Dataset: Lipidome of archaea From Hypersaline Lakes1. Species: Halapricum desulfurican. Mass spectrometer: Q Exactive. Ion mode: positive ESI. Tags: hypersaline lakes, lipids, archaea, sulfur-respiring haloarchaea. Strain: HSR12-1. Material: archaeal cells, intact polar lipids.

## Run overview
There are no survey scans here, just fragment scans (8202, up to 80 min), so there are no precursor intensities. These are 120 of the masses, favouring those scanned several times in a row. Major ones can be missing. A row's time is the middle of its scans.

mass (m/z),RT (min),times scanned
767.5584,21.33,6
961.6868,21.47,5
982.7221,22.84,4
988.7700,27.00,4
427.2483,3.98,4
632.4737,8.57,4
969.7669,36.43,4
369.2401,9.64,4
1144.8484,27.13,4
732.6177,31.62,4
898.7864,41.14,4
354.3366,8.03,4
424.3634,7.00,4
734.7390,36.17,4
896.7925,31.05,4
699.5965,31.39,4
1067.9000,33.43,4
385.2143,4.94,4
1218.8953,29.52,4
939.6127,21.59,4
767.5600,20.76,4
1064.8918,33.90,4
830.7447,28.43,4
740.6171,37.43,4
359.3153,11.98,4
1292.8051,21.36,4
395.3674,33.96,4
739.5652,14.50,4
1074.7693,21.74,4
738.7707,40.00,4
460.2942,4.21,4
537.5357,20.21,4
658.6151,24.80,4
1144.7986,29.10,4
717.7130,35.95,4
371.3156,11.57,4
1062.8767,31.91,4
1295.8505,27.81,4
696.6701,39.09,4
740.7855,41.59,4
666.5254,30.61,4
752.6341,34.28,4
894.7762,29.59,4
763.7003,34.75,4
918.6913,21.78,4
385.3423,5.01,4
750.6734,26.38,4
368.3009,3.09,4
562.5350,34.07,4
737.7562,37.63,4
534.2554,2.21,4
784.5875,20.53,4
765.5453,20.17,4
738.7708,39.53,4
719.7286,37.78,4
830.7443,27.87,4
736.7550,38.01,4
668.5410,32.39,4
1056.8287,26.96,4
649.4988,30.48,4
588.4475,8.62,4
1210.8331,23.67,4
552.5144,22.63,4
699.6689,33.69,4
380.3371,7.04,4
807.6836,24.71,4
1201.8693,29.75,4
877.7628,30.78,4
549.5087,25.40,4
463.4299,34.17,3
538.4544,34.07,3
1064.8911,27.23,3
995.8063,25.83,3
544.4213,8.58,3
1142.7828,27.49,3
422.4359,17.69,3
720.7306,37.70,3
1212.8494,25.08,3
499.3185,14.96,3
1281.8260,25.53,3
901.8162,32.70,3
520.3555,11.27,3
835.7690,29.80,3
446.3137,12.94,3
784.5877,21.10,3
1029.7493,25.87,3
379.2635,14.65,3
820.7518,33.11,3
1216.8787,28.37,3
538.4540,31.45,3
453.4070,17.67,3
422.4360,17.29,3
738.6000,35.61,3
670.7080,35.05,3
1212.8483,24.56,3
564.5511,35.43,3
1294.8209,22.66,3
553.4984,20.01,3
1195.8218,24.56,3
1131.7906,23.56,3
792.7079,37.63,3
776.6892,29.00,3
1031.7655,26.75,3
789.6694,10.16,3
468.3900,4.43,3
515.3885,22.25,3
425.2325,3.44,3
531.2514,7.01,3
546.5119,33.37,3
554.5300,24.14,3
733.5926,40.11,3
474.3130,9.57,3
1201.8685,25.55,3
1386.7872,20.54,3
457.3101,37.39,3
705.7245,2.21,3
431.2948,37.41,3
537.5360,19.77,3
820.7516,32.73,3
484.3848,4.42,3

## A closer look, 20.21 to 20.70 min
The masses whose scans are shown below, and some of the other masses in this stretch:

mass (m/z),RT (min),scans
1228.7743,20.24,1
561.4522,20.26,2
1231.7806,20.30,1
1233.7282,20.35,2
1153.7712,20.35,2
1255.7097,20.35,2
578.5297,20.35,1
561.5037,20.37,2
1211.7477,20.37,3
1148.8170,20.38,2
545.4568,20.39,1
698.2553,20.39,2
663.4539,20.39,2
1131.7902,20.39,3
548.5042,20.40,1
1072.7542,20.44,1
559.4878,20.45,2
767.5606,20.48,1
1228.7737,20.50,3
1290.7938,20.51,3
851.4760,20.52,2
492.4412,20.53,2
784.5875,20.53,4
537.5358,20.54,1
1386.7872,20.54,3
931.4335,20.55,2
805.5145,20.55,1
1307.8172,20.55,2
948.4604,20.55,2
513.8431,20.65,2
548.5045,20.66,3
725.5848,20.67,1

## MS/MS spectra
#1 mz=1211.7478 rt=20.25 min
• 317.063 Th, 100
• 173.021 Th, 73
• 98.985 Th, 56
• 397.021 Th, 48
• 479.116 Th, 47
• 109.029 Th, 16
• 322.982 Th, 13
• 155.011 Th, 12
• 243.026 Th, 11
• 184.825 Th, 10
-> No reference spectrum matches. Formula: undetermined. By mass alone: 109.029 C6H5O2+.

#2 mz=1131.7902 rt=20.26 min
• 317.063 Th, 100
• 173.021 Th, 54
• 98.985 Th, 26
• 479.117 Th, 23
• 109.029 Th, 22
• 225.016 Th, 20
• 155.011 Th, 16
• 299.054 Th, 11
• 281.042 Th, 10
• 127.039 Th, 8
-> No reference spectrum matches. Formula: undetermined. By mass alone: 127.039 C6H7O3+, 109.029 C6H5O2+.

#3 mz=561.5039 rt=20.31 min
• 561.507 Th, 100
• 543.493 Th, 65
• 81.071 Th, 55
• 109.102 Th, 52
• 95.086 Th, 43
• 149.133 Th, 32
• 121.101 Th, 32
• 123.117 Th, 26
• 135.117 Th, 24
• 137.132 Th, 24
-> Best ion formula, uncertain: C40H65O+.
Candidates, with the chance of each:
  CC(C)=CCCC(C)=CCCC(C)=CCCC(C)=CC=CC=C(C)CCC=C(C)CCC1=C(C)CCC(O)C1(C)C as [M+H]+, p=7%
  CC(=CCO)CCC=C(C)CCC=C(C)CCC=C(C)CCC=C(C)CCC=C(C)CCC=C(C)CCC1OC1(C)C as [M+H-H2O]+, p=4%
  something else, p=89%
Peaks:
  m/z 561.507 C40H65O+ precursor
  m/z 149.133 C11H17+
  m/z 137.132 C10H17+
  m/z 135.117 C10H15+
  m/z 123.117 C9H15+
  m/z 121.101 C9H13+
  m/z 109.102 C8H13+
  m/z 95.086 C7H11+
  m/z 81.071 C6H9+

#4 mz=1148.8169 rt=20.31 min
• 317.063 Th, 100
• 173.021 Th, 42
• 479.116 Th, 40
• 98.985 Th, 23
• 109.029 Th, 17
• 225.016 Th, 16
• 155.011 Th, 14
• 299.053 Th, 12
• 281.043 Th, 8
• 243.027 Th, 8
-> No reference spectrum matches. Formula: undetermined. By mass alone: 109.029 C6H5O2+.

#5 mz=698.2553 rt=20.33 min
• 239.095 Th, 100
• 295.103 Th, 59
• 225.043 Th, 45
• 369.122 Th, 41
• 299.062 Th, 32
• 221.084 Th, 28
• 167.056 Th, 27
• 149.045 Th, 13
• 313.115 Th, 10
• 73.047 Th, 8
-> Likely siloxane background ion.

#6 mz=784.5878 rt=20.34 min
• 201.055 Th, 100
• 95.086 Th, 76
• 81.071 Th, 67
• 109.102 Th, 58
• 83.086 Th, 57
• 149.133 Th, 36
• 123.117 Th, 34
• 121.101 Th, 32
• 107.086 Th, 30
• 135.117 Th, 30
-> Best ion formula, uncertain: C51H78NO5+.
Peaks:
  m/z 201.055 C12H9O3+
  m/z 149.133 C11H17+
  m/z 135.117 C10H15+
  m/z 123.117 C9H15+
  m/z 121.101 C9H13+
  m/z 109.102 C8H13+
  m/z 107.086 C8H11+
  m/z 95.086 C7H11+
  m/z 83.086 C6H11+
  m/z 81.071 C6H9+

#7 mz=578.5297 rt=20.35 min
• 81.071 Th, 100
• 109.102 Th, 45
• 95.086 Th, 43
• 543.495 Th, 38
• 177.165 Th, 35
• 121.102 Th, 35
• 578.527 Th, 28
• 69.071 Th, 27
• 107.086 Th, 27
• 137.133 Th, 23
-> Best ion formula, uncertain: C40H68NO+.
Peaks:
  m/z 578.527 C40H68NO+ precursor
  m/z 543.495 C40H63+ (H2O + NH3 lost)
  m/z 177.165 C13H21+
  m/z 137.133 C10H17+
  m/z 121.102 C9H13+
  m/z 109.102 C8H13+
  m/z 107.086 C8H11+
  m/z 95.086 C7H11+
  m/z 81.071 C6H9+
  m/z 69.071 C5H9+

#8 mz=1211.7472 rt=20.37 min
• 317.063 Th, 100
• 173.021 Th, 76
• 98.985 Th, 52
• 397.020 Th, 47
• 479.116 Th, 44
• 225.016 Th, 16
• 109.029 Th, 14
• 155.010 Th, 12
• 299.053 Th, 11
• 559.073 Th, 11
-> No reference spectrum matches. Formula: undetermined. By mass alone: 109.029 C6H5O2+.

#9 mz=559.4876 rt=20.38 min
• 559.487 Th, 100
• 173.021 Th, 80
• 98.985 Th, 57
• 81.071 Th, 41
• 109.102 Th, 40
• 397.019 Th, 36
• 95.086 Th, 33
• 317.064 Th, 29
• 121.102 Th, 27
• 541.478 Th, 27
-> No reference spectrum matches. Formula: undetermined. Losses from the precursor: H2O to 541.478. By mass alone: 121.102 C9H13+, 109.102 C8H13+, 95.086 C7H11+, 81.071 C6H9+.

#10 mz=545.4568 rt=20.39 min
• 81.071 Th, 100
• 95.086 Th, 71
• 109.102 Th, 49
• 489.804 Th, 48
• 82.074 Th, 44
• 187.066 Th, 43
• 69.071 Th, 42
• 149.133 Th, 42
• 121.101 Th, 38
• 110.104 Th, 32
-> Best ion formula, uncertain: C35H61O4+.

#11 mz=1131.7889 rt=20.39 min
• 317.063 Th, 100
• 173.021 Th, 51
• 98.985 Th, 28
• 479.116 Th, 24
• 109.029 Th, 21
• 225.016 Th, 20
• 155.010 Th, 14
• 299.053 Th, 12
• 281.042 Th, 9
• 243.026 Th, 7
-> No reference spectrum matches. Formula: undetermined. By mass alone: 109.029 C6H5O2+.

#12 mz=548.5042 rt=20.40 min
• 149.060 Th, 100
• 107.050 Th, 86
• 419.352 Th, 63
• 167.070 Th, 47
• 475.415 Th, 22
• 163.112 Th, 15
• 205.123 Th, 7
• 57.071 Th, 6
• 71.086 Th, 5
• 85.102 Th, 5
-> Likely Irganox 1076, CCCCCCCCCCCCCCCCCCOC(=O)CCc1cc(C(C)(C)C)c(O)c(C(C)(C)C)c1 or a close isomer (C35H62O3, [M+NH4]+).
Peaks:
  m/z 475.415 C31H55O3+ (C4H11N lost)
  m/z 205.123 C13H17O2+
  m/z 167.070 C9H11O3+
  m/z 163.112 C11H15O+
  m/z 149.060 C9H9O2+
  m/z 107.050 C7H7O+
  m/z 85.102 C6H13+
  m/z 71.086 C5H11+
  m/z 57.071 C4H9+

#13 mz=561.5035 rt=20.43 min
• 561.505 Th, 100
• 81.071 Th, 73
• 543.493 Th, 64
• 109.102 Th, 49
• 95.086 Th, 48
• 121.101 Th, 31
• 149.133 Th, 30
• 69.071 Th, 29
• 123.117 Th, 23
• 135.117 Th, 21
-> Best ion formula, uncertain: C40H65O+.
Candidates, with the chance of each:
  CC(C)=CCCC(C)=CCCC(C)=CCCC(C)=CC=CC=C(C)CCC=C(C)CCC1=C(C)CCC(O)C1(C)C as [M+H]+, p=7%
  CC(=CCO)CCC=C(C)CCC=C(C)CCC=C(C)CCC=C(C)CCC=C(C)CCC=C(C)CCC1OC1(C)C as [M+H-H2O]+, p=4%
  something else, p=89%
Peaks:
  m/z 561.505 C40H65O+ precursor
  m/z 149.133 C11H17+
  m/z 135.117 C10H15+
  m/z 123.117 C9H15+
  m/z 121.101 C9H13+
  m/z 109.102 C8H13+
  m/z 95.086 C7H11+
  m/z 81.071 C6H9+
  m/z 69.071 C5H9+

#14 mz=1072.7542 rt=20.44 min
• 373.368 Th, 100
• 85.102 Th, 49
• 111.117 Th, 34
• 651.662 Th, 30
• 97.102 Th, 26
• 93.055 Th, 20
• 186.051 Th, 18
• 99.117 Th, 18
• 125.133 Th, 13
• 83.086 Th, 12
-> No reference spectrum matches. Formula: undetermined. By mass alone: 125.133 C9H17+, 111.117 C8H15+, 99.117 C7H15+, 97.102 C7H13+, 93.055 C3H9O3+, 85.102 C6H13+, 83.086 C6H11+.

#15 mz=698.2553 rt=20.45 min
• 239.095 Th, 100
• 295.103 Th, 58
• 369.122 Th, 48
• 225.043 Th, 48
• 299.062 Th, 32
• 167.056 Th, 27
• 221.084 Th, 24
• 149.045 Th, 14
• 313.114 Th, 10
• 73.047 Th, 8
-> Likely siloxane background ion.

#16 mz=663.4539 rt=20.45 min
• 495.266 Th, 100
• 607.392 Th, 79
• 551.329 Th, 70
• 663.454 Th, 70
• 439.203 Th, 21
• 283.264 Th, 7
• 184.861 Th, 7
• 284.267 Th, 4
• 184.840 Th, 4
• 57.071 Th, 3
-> [M+H]+ of C42H63O4P, probably Tris(2,4-di-tert-butylphenyl)phosphate, CC(C)(C)c1ccc(OP(=O)(Oc2ccc(C(C)(C)C)cc2C(C)(C)C)Oc2ccc(C(C)(C)C)cc2C(C)(C)C)c(C(C)(C)C)c1.

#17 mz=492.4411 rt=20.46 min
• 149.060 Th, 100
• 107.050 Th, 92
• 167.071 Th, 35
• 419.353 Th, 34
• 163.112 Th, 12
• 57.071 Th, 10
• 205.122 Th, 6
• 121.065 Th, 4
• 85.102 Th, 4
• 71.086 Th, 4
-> Tentatively octadecyl 3-(3-tert-butyl-4-hydroxyphenyl)propanoate, CCCCCCCCCCCCCCCCCCOC(=O)CCc1ccc(O)c(C(C)(C)C)c1 or a related isomer (C31H54O3, [M+NH4]+). Likely class: Fatty Acyls.
Candidates for C31H54O3 [M+NH4]+, with the chance of each:
  octadecyl 3-(3-tert-butyl-4-hydroxyphenyl)propanoate, CCCCCCCCCCCCCCCCCCOC(=O)CCc1ccc(O)c(C(C)(C)C)c1, p=41%
  tetradecyl 3-(3,5-ditert-butyl-4-hydroxyphenyl)propanoate, CCCCCCCCCCCCCCOC(=O)CCc1cc(C(C)(C)C)c(O)c(C(C)(C)C)c1, p=4%
  something else, p=55%
Peaks:
  m/z 419.353 C27H47O3+ (C4H11N lost)
  m/z 167.071 C9H11O3+
  m/z 163.112 C11H15O+
  m/z 149.060 C9H9O2+
  m/z 121.065 C8H9O+
  m/z 107.050 C7H7O+
  m/z 85.102 C6H13+
  m/z 57.071 C4H9+

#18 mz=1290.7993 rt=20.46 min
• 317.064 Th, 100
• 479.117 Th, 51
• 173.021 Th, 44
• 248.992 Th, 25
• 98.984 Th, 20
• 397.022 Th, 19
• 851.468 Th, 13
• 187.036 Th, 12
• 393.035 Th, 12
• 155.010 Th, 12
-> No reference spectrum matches. Formula: undetermined.

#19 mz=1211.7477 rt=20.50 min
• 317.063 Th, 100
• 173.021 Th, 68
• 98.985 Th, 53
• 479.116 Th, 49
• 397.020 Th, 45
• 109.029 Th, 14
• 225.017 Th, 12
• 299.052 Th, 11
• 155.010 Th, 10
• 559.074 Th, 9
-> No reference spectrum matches. Formula: undetermined. By mass alone: 109.029 C6H5O2+.

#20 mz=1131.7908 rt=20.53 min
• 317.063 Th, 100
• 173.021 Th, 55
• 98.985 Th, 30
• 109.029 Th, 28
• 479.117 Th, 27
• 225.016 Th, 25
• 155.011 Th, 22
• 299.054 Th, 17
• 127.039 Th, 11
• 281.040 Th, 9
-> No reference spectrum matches. Formula: undetermined. By mass alone: 127.039 C6H7O3+, 109.029 C6H5O2+.

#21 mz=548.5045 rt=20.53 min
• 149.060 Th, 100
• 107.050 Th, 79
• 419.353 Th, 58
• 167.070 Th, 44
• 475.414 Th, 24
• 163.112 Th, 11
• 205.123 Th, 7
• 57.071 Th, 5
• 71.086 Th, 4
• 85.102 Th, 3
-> Likely Irganox 1076, CCCCCCCCCCCCCCCCCCOC(=O)CCc1cc(C(C)(C)C)c(O)c(C(C)(C)C)c1 or a close isomer (C35H62O3, [M+NH4]+). Likely class: Fatty Acyls.
Peaks:
  m/z 205.123 C13H17O2+
  m/z 167.070 C9H11O3+
  m/z 163.112 C11H15O+
  m/z 149.060 C9H9O2+
  m/z 107.050 C7H7O+
  m/z 57.071 C4H9+

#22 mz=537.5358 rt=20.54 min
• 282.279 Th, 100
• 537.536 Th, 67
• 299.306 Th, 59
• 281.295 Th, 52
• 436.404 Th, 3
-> Composition C34H69N2O2+; not identified further.

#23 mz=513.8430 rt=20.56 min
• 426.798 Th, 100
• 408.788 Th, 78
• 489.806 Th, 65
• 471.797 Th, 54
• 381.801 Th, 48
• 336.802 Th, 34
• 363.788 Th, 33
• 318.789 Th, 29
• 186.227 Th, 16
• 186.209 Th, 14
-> Likely inorganic or metal-containing ion.

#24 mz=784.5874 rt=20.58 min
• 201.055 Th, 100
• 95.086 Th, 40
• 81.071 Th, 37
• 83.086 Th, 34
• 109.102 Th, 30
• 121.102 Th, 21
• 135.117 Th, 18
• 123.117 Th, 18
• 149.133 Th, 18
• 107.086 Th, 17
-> Best ion formula, uncertain: C51H78NO5+.
Peaks:
  m/z 201.055 C12H9O3+
  m/z 149.133 C11H17+
  m/z 135.117 C10H15+
  m/z 123.117 C9H15+
  m/z 121.102 C9H13+
  m/z 109.102 C8H13+
  m/z 107.086 C8H11+
  m/z 95.086 C7H11+
  m/z 83.086 C6H11+
  m/z 81.071 C6H9+

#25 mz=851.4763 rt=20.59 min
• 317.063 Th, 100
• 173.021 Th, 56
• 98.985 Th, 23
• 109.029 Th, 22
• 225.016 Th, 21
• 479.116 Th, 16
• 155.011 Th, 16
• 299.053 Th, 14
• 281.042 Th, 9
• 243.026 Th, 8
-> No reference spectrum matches. Formula: undetermined. By mass alone: 109.029 C6H5O2+.

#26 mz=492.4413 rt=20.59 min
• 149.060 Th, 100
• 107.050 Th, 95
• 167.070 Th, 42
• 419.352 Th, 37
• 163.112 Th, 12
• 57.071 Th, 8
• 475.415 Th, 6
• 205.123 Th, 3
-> Tentatively octadecyl 3-(3-tert-butyl-4-hydroxyphenyl)propanoate, CCCCCCCCCCCCCCCCCCOC(=O)CCc1ccc(O)c(C(C)(C)C)c1 or a related isomer (C31H54O3, [M+NH4]+). Likely class: Fatty Acyls.
Candidates for C31H54O3 [M+NH4]+, with the chance of each:
  octadecyl 3-(3-tert-butyl-4-hydroxyphenyl)propanoate, CCCCCCCCCCCCCCCCCCOC(=O)CCc1ccc(O)c(C(C)(C)C)c1, p=41%
  tetradecyl 3-(3,5-ditert-butyl-4-hydroxyphenyl)propanoate, CCCCCCCCCCCCCCOC(=O)CCc1cc(C(C)(C)C)c(O)c(C(C)(C)C)c1, p=4%
  something else, p=55%
Peaks:
  m/z 167.070 C9H11O3+
  m/z 163.112 C11H15O+
  m/z 149.060 C9H9O2+
  m/z 107.050 C7H7O+
  m/z 57.071 C4H9+

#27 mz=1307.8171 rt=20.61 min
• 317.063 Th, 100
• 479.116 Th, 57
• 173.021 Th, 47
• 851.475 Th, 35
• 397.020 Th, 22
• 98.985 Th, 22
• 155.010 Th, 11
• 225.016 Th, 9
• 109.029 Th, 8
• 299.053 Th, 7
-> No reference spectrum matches. Formula: undetermined. By mass alone: 109.029 C6H5O2+.

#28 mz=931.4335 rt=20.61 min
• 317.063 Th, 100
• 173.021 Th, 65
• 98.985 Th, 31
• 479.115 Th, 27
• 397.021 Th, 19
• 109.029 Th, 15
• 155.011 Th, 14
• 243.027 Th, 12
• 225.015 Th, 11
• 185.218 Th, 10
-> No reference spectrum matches. Formula: undetermined. By mass alone: 109.029 C6H5O2+.

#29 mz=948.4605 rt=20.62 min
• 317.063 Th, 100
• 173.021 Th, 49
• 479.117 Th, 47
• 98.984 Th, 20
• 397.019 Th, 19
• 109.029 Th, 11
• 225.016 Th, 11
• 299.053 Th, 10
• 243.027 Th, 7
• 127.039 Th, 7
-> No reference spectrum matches. Formula: undetermined. By mass alone: 127.039 C6H7O3+, 109.029 C6H5O2+.

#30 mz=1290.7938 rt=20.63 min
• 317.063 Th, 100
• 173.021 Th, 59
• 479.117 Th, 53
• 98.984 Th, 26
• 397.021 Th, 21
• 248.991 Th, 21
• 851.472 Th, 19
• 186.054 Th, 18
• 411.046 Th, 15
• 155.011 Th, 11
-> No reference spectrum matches. Formula: undetermined.

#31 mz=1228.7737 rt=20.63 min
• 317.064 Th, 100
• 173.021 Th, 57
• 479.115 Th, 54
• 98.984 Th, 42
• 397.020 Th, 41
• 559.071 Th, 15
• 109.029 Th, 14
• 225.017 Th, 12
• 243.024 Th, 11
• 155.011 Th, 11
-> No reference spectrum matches. Formula: undetermined. By mass alone: 109.029 C6H5O2+.

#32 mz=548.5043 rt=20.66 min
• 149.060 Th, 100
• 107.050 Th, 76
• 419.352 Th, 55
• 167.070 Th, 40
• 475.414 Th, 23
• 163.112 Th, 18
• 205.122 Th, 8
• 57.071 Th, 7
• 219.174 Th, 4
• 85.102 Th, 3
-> Likely Irganox 1076, CCCCCCCCCCCCCCCCCCOC(=O)CCc1cc(C(C)(C)C)c(O)c(C(C)(C)C)c1 or a close isomer (C35H62O3, [M+NH4]+).
Peaks:
  m/z 205.122 C13H17O2+
  m/z 167.070 C9H11O3+
  m/z 163.112 C11H15O+
  m/z 149.060 C9H9O2+
  m/z 107.050 C7H7O+
  m/z 57.071 C4H9+

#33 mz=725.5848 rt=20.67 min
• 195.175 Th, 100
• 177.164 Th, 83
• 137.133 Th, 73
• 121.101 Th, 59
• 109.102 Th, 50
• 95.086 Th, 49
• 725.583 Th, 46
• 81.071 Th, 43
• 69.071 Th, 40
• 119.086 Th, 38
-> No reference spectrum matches. Formula: undetermined. By mass alone: 137.133 C10H17+, 121.101 C9H13+, 119.086 C9H11+, 109.102 C8H13+, 95.086 C7H11+, 81.071 C6H9+, 69.071 C5H9+.

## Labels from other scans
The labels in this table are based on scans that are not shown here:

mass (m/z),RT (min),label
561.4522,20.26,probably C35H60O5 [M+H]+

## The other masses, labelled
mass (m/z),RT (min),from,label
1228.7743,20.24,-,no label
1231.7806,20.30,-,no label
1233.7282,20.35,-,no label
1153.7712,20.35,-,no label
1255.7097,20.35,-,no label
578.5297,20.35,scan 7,tentatively C40H68NO+
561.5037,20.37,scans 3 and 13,tentatively C40H65O+
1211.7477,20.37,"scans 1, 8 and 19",no label
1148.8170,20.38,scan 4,no label
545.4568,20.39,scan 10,tentatively C35H61O4+
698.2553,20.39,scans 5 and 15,probably a siloxane background ion
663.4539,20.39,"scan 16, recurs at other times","likely Tris(2,4-di-tert-butylphenyl)phosphate, C42H63O4P [M+H]+, usually a lab contaminant (perhaps background, or a peak's tail)"
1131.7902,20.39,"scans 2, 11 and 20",no label
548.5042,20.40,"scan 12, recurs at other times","likely Irganox 1076 or an isomer, C35H62O3 [M+NH4]+, usually a lab contaminant (perhaps background, or a peak's tail)"
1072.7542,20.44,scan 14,no label
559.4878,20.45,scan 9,no label
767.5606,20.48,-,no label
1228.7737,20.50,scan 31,no label
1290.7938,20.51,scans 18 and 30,no label
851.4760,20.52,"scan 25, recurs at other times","no label (perhaps background, or a peak's tail)"
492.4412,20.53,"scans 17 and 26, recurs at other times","tentatively octadecyl 3-(3-tert-butyl-4-hydroxyphenyl)propanoate or an isomer, C31H54O3 [M+NH4]+, usually a lab contaminant (perhaps background, or a peak's tail)"
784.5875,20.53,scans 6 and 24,tentatively C51H78NO5+
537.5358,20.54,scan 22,probably C34H69N2O2+
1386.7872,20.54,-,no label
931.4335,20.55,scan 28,no label
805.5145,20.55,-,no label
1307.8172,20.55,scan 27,no label
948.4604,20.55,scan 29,no label
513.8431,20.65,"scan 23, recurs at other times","probably an inorganic or metal-containing ion (perhaps background, or a peak's tail)"
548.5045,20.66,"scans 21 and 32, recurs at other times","likely Irganox 1076 or an isomer, C35H62O3 [M+NH4]+, usually a lab contaminant (perhaps background, or a peak's tail)"
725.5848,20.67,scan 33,no label